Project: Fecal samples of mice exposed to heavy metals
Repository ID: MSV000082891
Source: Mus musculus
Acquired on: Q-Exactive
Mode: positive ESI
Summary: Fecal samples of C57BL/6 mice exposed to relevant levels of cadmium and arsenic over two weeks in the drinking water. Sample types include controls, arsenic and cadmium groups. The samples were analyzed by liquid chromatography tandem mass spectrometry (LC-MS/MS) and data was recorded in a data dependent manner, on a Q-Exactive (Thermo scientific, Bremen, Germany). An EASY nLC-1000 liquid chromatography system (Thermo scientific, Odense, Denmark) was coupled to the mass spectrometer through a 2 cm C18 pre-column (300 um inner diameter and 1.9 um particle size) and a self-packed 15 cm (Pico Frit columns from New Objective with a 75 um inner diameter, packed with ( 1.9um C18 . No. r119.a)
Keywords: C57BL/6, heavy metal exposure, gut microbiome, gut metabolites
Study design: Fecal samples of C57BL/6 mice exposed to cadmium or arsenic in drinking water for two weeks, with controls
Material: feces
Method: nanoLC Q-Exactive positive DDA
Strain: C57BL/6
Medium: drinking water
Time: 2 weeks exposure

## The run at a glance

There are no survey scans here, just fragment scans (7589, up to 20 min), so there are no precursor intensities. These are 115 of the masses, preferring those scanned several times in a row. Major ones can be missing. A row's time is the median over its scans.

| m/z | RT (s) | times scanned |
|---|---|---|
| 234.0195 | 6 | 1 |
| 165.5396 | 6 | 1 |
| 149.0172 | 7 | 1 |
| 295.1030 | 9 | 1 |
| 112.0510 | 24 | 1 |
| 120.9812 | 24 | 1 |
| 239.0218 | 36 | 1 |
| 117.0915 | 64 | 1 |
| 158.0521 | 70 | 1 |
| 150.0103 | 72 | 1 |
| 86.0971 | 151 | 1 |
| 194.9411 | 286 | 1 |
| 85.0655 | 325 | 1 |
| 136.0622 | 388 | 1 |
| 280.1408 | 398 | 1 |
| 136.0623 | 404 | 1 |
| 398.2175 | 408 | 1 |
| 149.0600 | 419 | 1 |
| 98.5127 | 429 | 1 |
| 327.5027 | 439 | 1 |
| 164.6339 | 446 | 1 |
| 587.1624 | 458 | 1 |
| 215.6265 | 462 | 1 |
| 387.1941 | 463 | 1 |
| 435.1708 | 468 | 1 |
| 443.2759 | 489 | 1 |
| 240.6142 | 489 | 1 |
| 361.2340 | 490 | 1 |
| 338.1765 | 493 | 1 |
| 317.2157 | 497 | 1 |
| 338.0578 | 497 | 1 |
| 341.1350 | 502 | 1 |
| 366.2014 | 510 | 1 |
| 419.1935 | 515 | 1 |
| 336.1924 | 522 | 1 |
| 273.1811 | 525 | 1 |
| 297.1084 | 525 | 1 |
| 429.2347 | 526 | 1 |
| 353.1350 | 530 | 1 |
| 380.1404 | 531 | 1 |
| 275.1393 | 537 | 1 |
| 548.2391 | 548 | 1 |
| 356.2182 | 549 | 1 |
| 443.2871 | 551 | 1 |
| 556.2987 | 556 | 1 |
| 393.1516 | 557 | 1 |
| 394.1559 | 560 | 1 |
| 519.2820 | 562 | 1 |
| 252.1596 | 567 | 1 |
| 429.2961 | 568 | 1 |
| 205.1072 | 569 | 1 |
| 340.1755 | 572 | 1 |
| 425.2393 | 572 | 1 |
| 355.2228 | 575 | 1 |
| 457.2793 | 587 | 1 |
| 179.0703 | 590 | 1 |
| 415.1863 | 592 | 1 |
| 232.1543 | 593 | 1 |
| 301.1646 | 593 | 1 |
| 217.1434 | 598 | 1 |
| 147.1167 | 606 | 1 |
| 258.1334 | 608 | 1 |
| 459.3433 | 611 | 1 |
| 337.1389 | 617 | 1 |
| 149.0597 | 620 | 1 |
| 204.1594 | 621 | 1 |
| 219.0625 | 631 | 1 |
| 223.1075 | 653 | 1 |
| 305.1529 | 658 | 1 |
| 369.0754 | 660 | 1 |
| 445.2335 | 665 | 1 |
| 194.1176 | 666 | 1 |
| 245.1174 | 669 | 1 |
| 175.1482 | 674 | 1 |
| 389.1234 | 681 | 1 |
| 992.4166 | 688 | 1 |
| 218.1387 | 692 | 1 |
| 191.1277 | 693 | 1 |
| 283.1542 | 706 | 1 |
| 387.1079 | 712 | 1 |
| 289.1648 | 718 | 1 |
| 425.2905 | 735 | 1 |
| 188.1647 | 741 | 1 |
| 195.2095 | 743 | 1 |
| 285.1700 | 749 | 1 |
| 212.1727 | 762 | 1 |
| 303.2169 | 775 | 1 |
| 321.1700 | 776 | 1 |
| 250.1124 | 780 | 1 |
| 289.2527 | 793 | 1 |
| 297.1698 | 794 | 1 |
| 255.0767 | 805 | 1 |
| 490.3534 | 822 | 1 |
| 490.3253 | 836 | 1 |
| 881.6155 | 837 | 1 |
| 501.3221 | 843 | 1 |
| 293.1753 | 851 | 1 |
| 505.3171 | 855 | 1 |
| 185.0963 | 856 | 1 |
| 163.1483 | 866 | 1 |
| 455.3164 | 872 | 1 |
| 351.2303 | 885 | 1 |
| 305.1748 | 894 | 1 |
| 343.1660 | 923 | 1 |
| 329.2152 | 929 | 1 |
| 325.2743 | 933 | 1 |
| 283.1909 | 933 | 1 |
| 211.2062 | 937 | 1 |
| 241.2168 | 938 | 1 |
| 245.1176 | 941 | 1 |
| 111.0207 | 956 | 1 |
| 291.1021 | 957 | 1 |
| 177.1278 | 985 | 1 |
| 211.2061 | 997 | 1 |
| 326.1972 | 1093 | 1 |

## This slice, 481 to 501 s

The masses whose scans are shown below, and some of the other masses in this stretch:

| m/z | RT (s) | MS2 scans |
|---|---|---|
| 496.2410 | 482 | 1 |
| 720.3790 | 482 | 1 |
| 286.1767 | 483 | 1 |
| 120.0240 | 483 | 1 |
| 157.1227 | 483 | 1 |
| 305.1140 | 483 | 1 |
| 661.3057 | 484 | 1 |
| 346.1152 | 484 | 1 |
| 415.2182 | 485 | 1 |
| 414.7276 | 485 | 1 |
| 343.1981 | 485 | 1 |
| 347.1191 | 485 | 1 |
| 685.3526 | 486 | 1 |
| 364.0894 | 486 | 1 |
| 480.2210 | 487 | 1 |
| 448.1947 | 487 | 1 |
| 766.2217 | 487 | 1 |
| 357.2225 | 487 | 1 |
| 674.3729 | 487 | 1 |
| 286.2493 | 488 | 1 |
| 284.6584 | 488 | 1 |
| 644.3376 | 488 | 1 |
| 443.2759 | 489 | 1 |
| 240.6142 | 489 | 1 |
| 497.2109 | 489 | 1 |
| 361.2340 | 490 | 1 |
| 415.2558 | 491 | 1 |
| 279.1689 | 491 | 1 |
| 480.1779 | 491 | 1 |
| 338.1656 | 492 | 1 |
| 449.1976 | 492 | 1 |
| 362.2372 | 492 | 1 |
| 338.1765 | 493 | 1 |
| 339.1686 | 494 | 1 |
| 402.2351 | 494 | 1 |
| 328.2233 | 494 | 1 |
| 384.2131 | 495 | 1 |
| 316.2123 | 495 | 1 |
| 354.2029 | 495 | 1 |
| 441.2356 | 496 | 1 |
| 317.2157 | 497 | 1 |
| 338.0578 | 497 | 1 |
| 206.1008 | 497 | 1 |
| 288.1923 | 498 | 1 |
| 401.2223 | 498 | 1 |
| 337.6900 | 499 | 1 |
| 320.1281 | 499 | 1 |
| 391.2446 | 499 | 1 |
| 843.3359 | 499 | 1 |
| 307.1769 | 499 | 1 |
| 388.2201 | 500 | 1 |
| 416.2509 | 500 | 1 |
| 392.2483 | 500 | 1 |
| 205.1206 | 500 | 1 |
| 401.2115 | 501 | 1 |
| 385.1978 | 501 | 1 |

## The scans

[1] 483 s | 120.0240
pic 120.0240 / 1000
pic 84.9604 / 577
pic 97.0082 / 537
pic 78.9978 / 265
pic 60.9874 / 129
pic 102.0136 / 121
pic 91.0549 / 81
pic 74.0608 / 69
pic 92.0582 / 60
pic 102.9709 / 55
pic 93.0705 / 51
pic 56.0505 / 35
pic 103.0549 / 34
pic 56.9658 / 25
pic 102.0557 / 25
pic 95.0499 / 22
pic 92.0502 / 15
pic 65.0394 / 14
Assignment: Mass differences fit H2O to 102.0136. Fragments with one fitting formula: 56.0505 C3H6N+.

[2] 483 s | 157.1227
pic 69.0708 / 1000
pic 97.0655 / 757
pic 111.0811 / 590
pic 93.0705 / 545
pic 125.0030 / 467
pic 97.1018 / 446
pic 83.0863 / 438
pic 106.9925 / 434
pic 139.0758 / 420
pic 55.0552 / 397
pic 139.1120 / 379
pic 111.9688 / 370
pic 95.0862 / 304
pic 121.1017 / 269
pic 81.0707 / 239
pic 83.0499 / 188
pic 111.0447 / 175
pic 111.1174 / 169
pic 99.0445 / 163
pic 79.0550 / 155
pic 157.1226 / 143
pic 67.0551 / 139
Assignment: Mass differences fit H2O to 139.1120, 2 H2O to 121.1017, C2H6O to 111.0811, C2H4O2 to 97.1018. Fragments with one fitting formula: 111.1174 C8H15+, 111.0811 C7H11O+, 99.0445 C5H7O2+, 97.1018 C7H13+, 97.0655 C6H9O+, 95.0862 C7H11+, 83.0863 C6H11+, 83.0499 C5H7O+, 81.0707 C6H9+, 69.0708 C5H9+, 67.0551 C5H7+, 55.0552 C4H7+.

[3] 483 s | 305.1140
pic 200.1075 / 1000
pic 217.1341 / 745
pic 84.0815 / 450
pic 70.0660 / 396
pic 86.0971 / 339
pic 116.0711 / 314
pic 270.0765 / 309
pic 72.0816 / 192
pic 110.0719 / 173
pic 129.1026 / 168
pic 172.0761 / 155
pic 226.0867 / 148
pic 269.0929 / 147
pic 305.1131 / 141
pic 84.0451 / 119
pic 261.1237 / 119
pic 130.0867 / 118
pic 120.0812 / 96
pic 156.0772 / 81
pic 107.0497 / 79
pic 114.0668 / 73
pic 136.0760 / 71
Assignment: Best ion formula, uncertain: C15H17N2O5+.
Assigned peaks: 305.1131 C15H17N2O5+ (precursor); 270.0765 C15H12NO4+ (loss of H2O + NH3); 269.0929 C15H13N2O3+ (loss of 2 H2O); 261.1237 C14H17N2O3+ (loss of CO2); 226.0867 C14H12NO2+ (loss of CH5NO3); 217.1341 C13H17N2O+ (loss of C2O4); 200.1075 C13H14NO+; 172.0761 C11H10NO+; 136.0760 C8H10NO+; 130.0867 C6H12NO2+; 120.0812 C8H10N+; 116.0711 C5H10NO2+; 107.0497 C7H7O+; 86.0971 C5H12N+; 84.0815 C5H10N+; 84.0451 C4H6NO+; 72.0816 C4H10N+; 70.0660 C4H8N+

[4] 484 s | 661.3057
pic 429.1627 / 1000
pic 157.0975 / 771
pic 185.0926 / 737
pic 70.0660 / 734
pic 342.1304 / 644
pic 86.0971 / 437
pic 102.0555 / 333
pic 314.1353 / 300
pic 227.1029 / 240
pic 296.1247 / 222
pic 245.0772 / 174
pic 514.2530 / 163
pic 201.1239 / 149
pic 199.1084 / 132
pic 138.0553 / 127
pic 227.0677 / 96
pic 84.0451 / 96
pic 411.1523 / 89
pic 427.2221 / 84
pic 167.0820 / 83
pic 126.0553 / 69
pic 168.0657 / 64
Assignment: Fragments with one fitting formula: 102.0555 C4H8NO2+, 86.0971 C5H12N+, 84.0451 C4H6NO+, 70.0660 C4H8N+. Possible markers: 86.0971 (leucine or isoleucine immonium), 70.0660 (proline immonium).

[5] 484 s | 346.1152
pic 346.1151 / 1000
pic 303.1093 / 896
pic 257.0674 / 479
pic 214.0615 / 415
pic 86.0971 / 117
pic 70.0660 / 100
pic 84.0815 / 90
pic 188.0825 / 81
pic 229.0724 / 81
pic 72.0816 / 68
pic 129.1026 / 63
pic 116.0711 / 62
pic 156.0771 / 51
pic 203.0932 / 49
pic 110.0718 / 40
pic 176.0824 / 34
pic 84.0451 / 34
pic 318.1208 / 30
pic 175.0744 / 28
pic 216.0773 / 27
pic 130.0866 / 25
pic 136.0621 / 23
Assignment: Mass differences fit HNCO to 303.1093. Tentative formulas, best first: C15H16N5O5+, score 0.62. The first would be C15H15N5O5 as [M+H]+. Assuming C15H16N5O5+: assigned ions: 303.1093 C14H15N4O4+, 257.0674 C12H9N4O3+, 229.0724 C11H9N4O2+, 214.0615 C11H8N3O2+, 188.0825 C10H10N3O+, 156.0771 C6H10N3O2+, 116.0711 C5H10NO2+, 110.0718 C5H8N3+, 84.0815 C5H10N+, 72.0816 C4H10N+, 70.0660 C4H8N+.

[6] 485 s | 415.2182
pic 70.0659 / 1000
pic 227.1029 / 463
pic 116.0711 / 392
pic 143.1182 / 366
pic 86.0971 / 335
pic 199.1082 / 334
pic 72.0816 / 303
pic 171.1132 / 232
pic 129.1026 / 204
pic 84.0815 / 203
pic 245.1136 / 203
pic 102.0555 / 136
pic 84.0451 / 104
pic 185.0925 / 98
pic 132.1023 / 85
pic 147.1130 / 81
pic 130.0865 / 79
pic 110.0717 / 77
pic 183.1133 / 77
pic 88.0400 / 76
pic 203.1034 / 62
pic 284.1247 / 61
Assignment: C18H31N4O7+; most likely C18H30N4O7 as [M+H]+. No structure assigned.
Assigned peaks: 284.1247 C12H18N3O5+; 245.1136 C10H17N2O5+; 227.1029 C10H15N2O4+; 203.1034 C8H15N2O4+; 199.1082 C9H15N2O3+; 185.0925 C8H13N2O3+; 183.1133 C9H15N2O2+; 171.1132 C8H15N2O2+; 147.1130 C6H15N2O2+; 143.1182 C7H15N2O+; 132.1023 C6H14NO2+; 130.0865 C6H12NO2+; 129.1026 C6H13N2O+; 116.0711 C5H10NO2+; 110.0717 C5H8N3+; 102.0555 C4H8NO2+; 88.0400 C3H6NO2+; 86.0971 C5H12N+; 84.0815 C5H10N+; 84.0451 C4H6NO+; 72.0816 C4H10N+; 70.0659 C4H8N+

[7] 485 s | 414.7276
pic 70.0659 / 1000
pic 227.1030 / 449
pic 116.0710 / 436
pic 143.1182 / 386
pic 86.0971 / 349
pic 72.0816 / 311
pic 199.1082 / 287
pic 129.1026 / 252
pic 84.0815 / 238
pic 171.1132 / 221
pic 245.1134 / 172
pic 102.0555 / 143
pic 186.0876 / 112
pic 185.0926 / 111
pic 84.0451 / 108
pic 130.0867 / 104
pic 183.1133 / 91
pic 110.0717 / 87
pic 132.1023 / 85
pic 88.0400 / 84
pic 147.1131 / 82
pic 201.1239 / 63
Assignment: Fragments with one fitting formula: 147.1131 C6H15N2O2+, 116.0710 C5H10NO2+, 110.0717 C5H8N3+, 102.0555 C4H8NO2+, 88.0400 C3H6NO2+, 86.0971 C5H12N+, 84.0815 C5H10N+, 84.0451 C4H6NO+, 72.0816 C4H10N+, 70.0659 C4H8N+. Possible markers: 86.0971 (leucine or isoleucine immonium), 84.0815 (lysine or pipecolate immonium), 70.0659 (proline immonium).

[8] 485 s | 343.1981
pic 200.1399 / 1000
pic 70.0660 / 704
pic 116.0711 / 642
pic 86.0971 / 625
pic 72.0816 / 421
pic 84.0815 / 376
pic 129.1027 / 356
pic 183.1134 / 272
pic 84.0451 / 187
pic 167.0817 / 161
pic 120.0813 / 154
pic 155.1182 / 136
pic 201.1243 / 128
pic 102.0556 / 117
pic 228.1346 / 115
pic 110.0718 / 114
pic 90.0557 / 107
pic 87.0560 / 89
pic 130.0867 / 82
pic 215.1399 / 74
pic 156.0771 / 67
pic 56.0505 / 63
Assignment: C15H27N4O5+; most likely C15H26N4O5 as [M+H]+. No structure assigned.
Assigned peaks: 228.1346 C10H18N3O3+; 215.1399 C10H19N2O3+; 201.1243 C9H17N2O3+; 200.1399 C9H18N3O2+; 183.1134 C9H15N2O2+; 167.0817 C8H11N2O2+; 156.0771 C6H10N3O2+; 155.1182 C8H15N2O+; 130.0867 C6H12NO2+; 129.1027 C6H13N2O+; 120.0813 C8H10N+; 116.0711 C5H10NO2+; 110.0718 C5H8N3+; 102.0556 C4H8NO2+; 90.0557 C3H8NO2+; 87.0560 C3H7N2O+; 86.0971 C5H12N+; 84.0815 C5H10N+; 84.0451 C4H6NO+; 72.0816 C4H10N+; 70.0660 C4H8N+; 56.0505 C3H6N+
Possible structures for C15H26N4O5 [M+H]+ (probability): Asn-Ile-Pro, CCC(C)C(NC(=O)C(N)CC(N)=O)C(=O)N1CCCC1C(=O)O 0.14; Asn-Leu-Pro, CC(C)CC(NC(=O)C(N)CC(N)=O)C(=O)N1CCCC1C(=O)O 0.03; none of these 0.83

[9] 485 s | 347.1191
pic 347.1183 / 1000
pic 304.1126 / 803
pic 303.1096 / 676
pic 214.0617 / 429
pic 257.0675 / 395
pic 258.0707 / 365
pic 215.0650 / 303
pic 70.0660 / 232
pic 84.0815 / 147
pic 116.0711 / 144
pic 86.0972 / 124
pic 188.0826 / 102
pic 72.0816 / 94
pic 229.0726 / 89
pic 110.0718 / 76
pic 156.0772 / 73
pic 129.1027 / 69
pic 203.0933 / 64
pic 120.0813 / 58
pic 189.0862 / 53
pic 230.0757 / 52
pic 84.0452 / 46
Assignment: Fragments with one fitting formula: 156.0772 C6H10N3O2+, 120.0813 C8H10N+, 116.0711 C5H10NO2+, 110.0718 C5H8N3+, 86.0972 C5H12N+, 84.0815 C5H10N+, 84.0452 C4H6NO+, 72.0816 C4H10N+, 70.0660 C4H8N+. Possible markers: 86.0972 (leucine or isoleucine immonium), 84.0815 (lysine or pipecolate immonium), 70.0660 (proline immonium).

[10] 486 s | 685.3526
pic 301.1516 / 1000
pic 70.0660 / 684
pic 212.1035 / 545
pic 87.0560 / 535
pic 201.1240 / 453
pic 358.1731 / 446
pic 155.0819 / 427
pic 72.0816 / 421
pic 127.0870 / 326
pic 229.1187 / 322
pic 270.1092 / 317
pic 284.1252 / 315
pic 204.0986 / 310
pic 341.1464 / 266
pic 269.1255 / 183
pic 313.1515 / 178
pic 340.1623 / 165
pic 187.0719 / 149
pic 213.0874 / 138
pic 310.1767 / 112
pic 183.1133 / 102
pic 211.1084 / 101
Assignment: C29H49N8O11+; most likely C29H48N8O11 as [M+H]+. No structure assigned. Likely class: Carboxylic acids and derivatives.
Assigned peaks: 310.1767 C15H24N3O4+; 284.1252 C12H18N3O5+; 270.1092 C11H16N3O5+; 229.1187 C10H17N2O4+; 213.0874 C9H13N2O4+; 212.1035 C9H14N3O3+; 211.1084 C10H15N2O3+; 204.0986 C7H14N3O4+; 201.1240 C9H17N2O3+; 187.0719 C7H11N2O4+; 183.1133 C9H15N2O2+; 155.0819 C7H11N2O2+; 127.0870 C6H11N2O+; 87.0560 C3H7N2O+; 72.0816 C4H10N+; 70.0660 C4H8N+

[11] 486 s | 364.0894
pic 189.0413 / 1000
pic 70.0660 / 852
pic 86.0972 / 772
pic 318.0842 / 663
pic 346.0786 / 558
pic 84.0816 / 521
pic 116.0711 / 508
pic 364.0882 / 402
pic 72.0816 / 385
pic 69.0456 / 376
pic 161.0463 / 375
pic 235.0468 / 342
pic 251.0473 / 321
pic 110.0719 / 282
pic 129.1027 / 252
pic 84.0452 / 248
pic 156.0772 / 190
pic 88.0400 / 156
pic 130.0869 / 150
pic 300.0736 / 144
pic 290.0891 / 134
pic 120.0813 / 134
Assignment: Mass differences fit H2O to 346.0786, CH2O2 to 318.0842, CH2O2 + H2O to 300.0736, C5H7NO3 to 235.0468. Tentative formulas, best first: C14H14N5O7+, score 0.83. The first would be C14H13N5O7 as [M+H]+. Assuming C14H14N5O7+: assigned product ions: 346.0786 C14H12N5O6+, 318.0842 C13H12N5O5+, 300.0736 C13H10N5O4+, 290.0891 C12H12N5O4+, 235.0468 C9H7N4O4+, 189.0413 C8H5N4O2+, 161.0463 C7H5N4O+, 156.0772 C6H10N3O2+, 120.0813 C8H10N+, 110.0719 C5H8N3+, 88.0400 C3H6NO2+, 84.0452 C4H6NO+, 70.0660 C4H8N+, 69.0456 C3H5N2+.

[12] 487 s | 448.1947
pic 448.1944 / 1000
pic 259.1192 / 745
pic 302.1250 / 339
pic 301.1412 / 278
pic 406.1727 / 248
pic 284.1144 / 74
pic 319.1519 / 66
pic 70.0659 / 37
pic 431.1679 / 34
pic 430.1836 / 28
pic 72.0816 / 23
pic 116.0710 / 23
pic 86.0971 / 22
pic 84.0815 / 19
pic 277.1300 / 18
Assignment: C19H26N7O6+; most likely C19H25N7O6 as [M+H]+. No structure assigned.
Assigned peaks: 448.1944 C19H26N7O6+ (precursor); 431.1679 C19H23N6O6+ (loss of NH3); 406.1727 C18H24N5O6+ (loss of CH2N2); 319.1519 C14H19N6O3+; 302.1250 C14H16N5O3+; 70.0659 C4H8N+
Possible structures for C19H25N7O6 [M+H]+ (probability): NC1=NC2NCC(CNc3ccc(C(=O)NC(CCC(=O)O)C(=O)O)cc3)NC2C(=O)N1 0.14; NC1(CNc2ccc(C(=O)NC(CCC(=O)O)C(=O)O)cc2)NC(=O)C2=C(NCCN2)N1 0.03; none of these 0.83

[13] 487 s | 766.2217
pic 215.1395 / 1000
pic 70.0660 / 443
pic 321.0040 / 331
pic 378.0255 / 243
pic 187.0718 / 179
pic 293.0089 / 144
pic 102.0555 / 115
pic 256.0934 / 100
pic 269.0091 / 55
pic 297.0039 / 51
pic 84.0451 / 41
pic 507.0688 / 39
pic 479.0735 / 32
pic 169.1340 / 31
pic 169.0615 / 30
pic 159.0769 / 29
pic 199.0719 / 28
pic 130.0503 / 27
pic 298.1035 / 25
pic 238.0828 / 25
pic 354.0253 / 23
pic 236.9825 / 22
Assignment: Fragments with one fitting formula: 102.0555 C4H8NO2+, 70.0660 C4H8N+. Possible markers: 70.0660 (proline immonium).

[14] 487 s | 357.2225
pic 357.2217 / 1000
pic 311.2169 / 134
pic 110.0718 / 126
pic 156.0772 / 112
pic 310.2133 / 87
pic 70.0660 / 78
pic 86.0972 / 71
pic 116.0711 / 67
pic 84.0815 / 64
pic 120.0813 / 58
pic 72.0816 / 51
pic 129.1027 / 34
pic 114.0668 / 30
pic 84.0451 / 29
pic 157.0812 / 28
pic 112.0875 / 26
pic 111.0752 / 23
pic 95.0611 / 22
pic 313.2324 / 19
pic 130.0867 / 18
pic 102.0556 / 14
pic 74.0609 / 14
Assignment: Mass differences fit CO2 to 313.2324, CH2O2 to 311.2169. Fragments with one fitting formula: 156.0772 C6H10N3O2+, 120.0813 C8H10N+, 116.0711 C5H10NO2+, 114.0668 C4H8N3O+, 112.0875 C5H10N3+, 110.0718 C5H8N3+, 102.0556 C4H8NO2+, 95.0611 C5H7N2+, 86.0972 C5H12N+, 84.0815 C5H10N+, 84.0451 C4H6NO+, 74.0609 C3H8NO+, 72.0816 C4H10N+, 70.0660 C4H8N+. Possible markers: 120.0813 (phenylalanine immonium), 110.0718 (histidine immonium), 86.0972 (leucine or isoleucine immonium).

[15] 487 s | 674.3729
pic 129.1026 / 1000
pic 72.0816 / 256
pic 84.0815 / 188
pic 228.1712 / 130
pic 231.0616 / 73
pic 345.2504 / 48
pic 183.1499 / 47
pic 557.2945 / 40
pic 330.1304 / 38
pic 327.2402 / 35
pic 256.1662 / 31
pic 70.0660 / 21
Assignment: Fragments with one fitting formula: 84.0815 C5H10N+, 72.0816 C4H10N+. Possible markers: 84.0815 (lysine or pipecolate immonium).

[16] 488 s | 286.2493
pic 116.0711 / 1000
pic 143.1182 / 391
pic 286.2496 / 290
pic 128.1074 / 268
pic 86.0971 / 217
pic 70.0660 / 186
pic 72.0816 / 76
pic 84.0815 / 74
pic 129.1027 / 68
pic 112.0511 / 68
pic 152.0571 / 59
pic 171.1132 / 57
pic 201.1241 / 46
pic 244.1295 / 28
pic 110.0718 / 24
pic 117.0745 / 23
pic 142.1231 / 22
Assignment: Formula C15H31N3O2 ([M+H]+), rings plus double bonds: 2. No structure assigned.
Assigned peaks: 286.2496 C15H32N3O2+ (precursor); 171.1132 C8H15N2O2+; 143.1182 C7H15N2O+; 129.1027 C6H13N2O+; 128.1074 C7H14NO+; 116.0711 C5H10NO2+; 112.0511 C4H6N3O+; 86.0971 C5H12N+; 84.0815 C5H10N+; 72.0816 C4H10N+; 70.0660 C4H8N+

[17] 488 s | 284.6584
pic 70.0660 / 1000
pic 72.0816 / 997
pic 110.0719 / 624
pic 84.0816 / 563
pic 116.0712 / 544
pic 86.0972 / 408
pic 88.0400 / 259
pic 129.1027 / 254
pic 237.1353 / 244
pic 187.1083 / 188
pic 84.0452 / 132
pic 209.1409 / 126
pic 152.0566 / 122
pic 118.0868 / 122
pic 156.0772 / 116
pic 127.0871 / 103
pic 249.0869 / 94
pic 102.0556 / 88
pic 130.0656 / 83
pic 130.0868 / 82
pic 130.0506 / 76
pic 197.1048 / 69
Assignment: Fragments with one fitting formula: 84.0816 C5H10N+, 84.0452 C4H6NO+, 72.0816 C4H10N+, 70.0660 C4H8N+. Possible markers: 84.0816 (lysine or pipecolate immonium), 70.0660 (proline immonium).

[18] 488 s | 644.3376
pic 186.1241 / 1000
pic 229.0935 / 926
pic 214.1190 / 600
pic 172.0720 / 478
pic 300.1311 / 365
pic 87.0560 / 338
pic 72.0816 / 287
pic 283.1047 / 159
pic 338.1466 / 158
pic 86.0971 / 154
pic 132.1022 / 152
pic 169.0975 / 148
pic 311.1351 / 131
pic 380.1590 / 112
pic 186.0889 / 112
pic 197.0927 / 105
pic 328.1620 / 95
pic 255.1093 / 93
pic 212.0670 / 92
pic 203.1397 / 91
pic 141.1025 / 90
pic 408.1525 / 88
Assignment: C26H46N9O10+; most likely C26H45N9O10 as [M+H]+. No structure assigned. Likely class: Carboxylic acids and derivatives.
Assigned peaks: 408.1525 C17H22N5O7+; 380.1590 C16H22N5O6+; 214.1190 C9H16N3O3+; 212.0670 C8H10N3O4+; 203.1397 C9H19N2O3+; 197.0927 C9H13N2O3+; 186.1241 C8H16N3O2+; 186.0889 C7H12N3O3+; 172.0720 C6H10N3O3+; 169.0975 C8H13N2O2+; 141.1025 C7H13N2O+; 132.1022 C6H14NO2+; 87.0560 C3H7N2O+; 86.0971 C5H12N+; 72.0816 C4H10N+

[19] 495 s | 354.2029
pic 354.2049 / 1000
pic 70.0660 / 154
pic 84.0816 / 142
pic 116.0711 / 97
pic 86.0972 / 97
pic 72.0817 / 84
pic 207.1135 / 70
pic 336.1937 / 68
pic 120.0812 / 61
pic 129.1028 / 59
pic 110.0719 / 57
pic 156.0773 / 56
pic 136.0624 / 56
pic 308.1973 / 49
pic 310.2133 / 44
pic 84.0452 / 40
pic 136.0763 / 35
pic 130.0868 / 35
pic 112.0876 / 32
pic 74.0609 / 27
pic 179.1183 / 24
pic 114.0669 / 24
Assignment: The ion is C17H28N3O5+.
Assigned peaks: 354.2049 C17H28N3O5+ (precursor); 336.1937 C17H26N3O4+ (loss of H2O); 310.2133 C16H28N3O3+ (loss of CO2); 308.1973 C16H26N3O3+ (loss of CH2O2); 207.1135 C11H15N2O2+; 179.1183 C10H15N2O+; 156.0773 C6H10N3O2+; 136.0763 C8H10NO+; 130.0868 C6H12NO2+; 129.1028 C6H13N2O+; 120.0812 C8H10N+; 116.0711 C5H10NO2+; 114.0669 C4H8N3O+; 112.0876 C5H10N3+; 110.0719 C5H8N3+; 86.0972 C5H12N+; 84.0816 C5H10N+; 84.0452 C4H6NO+; 74.0609 C3H8NO+; 72.0817 C4H10N+; 70.0660 C4H8N+

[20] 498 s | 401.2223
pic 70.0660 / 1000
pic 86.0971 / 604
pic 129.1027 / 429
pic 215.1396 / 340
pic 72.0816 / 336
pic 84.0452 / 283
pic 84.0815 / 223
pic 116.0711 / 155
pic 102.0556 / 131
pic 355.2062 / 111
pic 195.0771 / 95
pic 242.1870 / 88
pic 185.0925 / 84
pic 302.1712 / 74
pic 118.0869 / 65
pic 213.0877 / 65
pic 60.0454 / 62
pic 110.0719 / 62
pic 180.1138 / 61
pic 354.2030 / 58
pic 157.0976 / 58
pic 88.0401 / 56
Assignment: Fragments with one fitting formula: 118.0869 C5H12NO2+, 116.0711 C5H10NO2+, 110.0719 C5H8N3+, 102.0556 C4H8NO2+, 88.0401 C3H6NO2+, 86.0971 C5H12N+, 84.0815 C5H10N+, 84.0452 C4H6NO+, 72.0816 C4H10N+, 70.0660 C4H8N+, 60.0454 C2H6NO+. Possible markers: 86.0971 (leucine or isoleucine immonium), 84.0815 (lysine or pipecolate immonium), 84.0452 (glutamate or glutamine fragment). Tentative formulas, best first: C18H33N4O4S+, score 0.20.

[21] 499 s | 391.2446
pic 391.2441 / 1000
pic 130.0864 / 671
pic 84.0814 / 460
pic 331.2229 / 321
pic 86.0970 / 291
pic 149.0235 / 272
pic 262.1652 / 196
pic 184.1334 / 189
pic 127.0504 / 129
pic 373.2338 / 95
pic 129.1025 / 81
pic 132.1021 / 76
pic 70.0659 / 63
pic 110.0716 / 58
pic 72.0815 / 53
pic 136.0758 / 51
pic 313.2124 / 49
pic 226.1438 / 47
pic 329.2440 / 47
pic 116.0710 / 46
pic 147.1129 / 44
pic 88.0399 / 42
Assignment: Best ion formula, uncertain: C18H35N2O7+.
Assigned peaks: 391.2441 C18H35N2O7+ (precursor); 373.2338 C18H33N2O6+ (loss of H2O); 331.2229 C16H31N2O5+ (loss of C2H4O2); 329.2440 C17H33N2O4+ (loss of CH2O3); 313.2124 C16H29N2O4+ (loss of C2H6O3); 262.1652 C12H24NO5+; 226.1438 C12H20NO3+; 184.1334 C10H18NO2+; 149.0235 C8H5O3+; 147.1129 C6H15N2O2+; 136.0758 C8H10NO+; 132.1021 C6H14NO2+; 130.0864 C6H12NO2+; 129.1025 C6H13N2O+; 127.0504 C5H7N2O2+; 116.0710 C5H10NO2+; 88.0399 C3H6NO2+; 86.0970 C5H12N+; 84.0814 C5H10N+; 72.0815 C4H10N+; 70.0659 C4H8N+

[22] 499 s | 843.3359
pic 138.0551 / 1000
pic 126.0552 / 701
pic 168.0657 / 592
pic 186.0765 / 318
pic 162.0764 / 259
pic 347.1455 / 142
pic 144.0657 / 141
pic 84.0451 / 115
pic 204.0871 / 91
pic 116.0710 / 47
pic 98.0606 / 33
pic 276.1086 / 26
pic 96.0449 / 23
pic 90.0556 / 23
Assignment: Fragments with one fitting formula: 144.0657 C6H10NO3+, 84.0451 C4H6NO+.

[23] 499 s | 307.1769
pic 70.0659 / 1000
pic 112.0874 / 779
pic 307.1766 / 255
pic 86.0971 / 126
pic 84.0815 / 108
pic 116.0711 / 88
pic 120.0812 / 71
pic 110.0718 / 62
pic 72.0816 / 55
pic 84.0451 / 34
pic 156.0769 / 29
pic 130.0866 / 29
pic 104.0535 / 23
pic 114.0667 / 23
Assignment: Tentative formulas, best first: C15H23N4O3+, score 0.54. The first would be C15H22N4O3 as [M+H]+. Assuming C15H23N4O3+: assigned product ions: 120.0812 C8H10N+, 116.0711 C5H10NO2+, 112.0874 C5H10N3+, 110.0718 C5H8N3+, 86.0971 C5H12N+, 84.0815 C5H10N+, 72.0816 C4H10N+, 70.0659 C4H8N+.

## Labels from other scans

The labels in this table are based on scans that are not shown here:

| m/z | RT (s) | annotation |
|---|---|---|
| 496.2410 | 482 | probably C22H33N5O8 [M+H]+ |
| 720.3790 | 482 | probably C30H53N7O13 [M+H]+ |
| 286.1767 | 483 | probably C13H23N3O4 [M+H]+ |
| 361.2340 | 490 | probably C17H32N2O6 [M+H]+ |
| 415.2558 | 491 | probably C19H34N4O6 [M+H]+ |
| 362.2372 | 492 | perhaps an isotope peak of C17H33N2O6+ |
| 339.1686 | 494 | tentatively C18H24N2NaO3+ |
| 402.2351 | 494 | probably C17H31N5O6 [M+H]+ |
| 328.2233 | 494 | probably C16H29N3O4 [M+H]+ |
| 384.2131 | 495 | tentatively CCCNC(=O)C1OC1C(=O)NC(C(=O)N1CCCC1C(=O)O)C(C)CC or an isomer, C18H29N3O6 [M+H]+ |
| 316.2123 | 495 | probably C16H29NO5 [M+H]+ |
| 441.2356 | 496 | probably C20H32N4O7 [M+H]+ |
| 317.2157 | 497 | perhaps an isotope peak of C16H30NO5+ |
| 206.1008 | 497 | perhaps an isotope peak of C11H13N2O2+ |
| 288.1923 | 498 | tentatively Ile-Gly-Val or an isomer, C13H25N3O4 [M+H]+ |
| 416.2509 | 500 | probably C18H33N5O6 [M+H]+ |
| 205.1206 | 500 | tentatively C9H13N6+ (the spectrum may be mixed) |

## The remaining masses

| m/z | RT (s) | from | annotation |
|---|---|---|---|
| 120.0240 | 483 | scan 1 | not assigned |
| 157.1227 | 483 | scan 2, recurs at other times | not assigned (perhaps background, or a peak's tail) |
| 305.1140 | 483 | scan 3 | tentatively C15H17N2O5+ |
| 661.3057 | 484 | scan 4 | not assigned |
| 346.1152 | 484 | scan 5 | not assigned |
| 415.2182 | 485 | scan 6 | probably C18H30N4O7 [M+H]+ |
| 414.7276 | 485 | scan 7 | not assigned |
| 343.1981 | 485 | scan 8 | probably C15H26N4O5 [M+H]+ |
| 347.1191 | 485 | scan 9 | not assigned |
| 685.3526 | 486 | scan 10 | probably C29H48N8O11 [M+H]+ |
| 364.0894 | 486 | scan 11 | not assigned |
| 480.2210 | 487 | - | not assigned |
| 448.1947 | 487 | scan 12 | probably C19H25N7O6 [M+H]+ |
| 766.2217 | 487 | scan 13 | not assigned |
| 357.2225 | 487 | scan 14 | not assigned |
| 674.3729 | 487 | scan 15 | not assigned |
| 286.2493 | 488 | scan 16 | probably C15H31N3O2 [M+H]+ |
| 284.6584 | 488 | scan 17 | not assigned |
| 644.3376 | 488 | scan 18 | probably C26H45N9O10 [M+H]+ |
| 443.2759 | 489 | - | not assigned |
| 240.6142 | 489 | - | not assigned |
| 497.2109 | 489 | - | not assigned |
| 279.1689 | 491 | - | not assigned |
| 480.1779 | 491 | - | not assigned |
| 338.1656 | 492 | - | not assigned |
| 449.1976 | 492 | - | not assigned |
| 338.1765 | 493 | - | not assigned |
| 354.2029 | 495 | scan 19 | C17H28N3O5+ |
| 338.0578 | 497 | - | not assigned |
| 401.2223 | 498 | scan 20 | not assigned |
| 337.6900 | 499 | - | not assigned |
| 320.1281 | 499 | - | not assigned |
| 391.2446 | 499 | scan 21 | tentatively C18H35N2O7+ |
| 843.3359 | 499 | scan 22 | not assigned |
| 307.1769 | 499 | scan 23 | not assigned |
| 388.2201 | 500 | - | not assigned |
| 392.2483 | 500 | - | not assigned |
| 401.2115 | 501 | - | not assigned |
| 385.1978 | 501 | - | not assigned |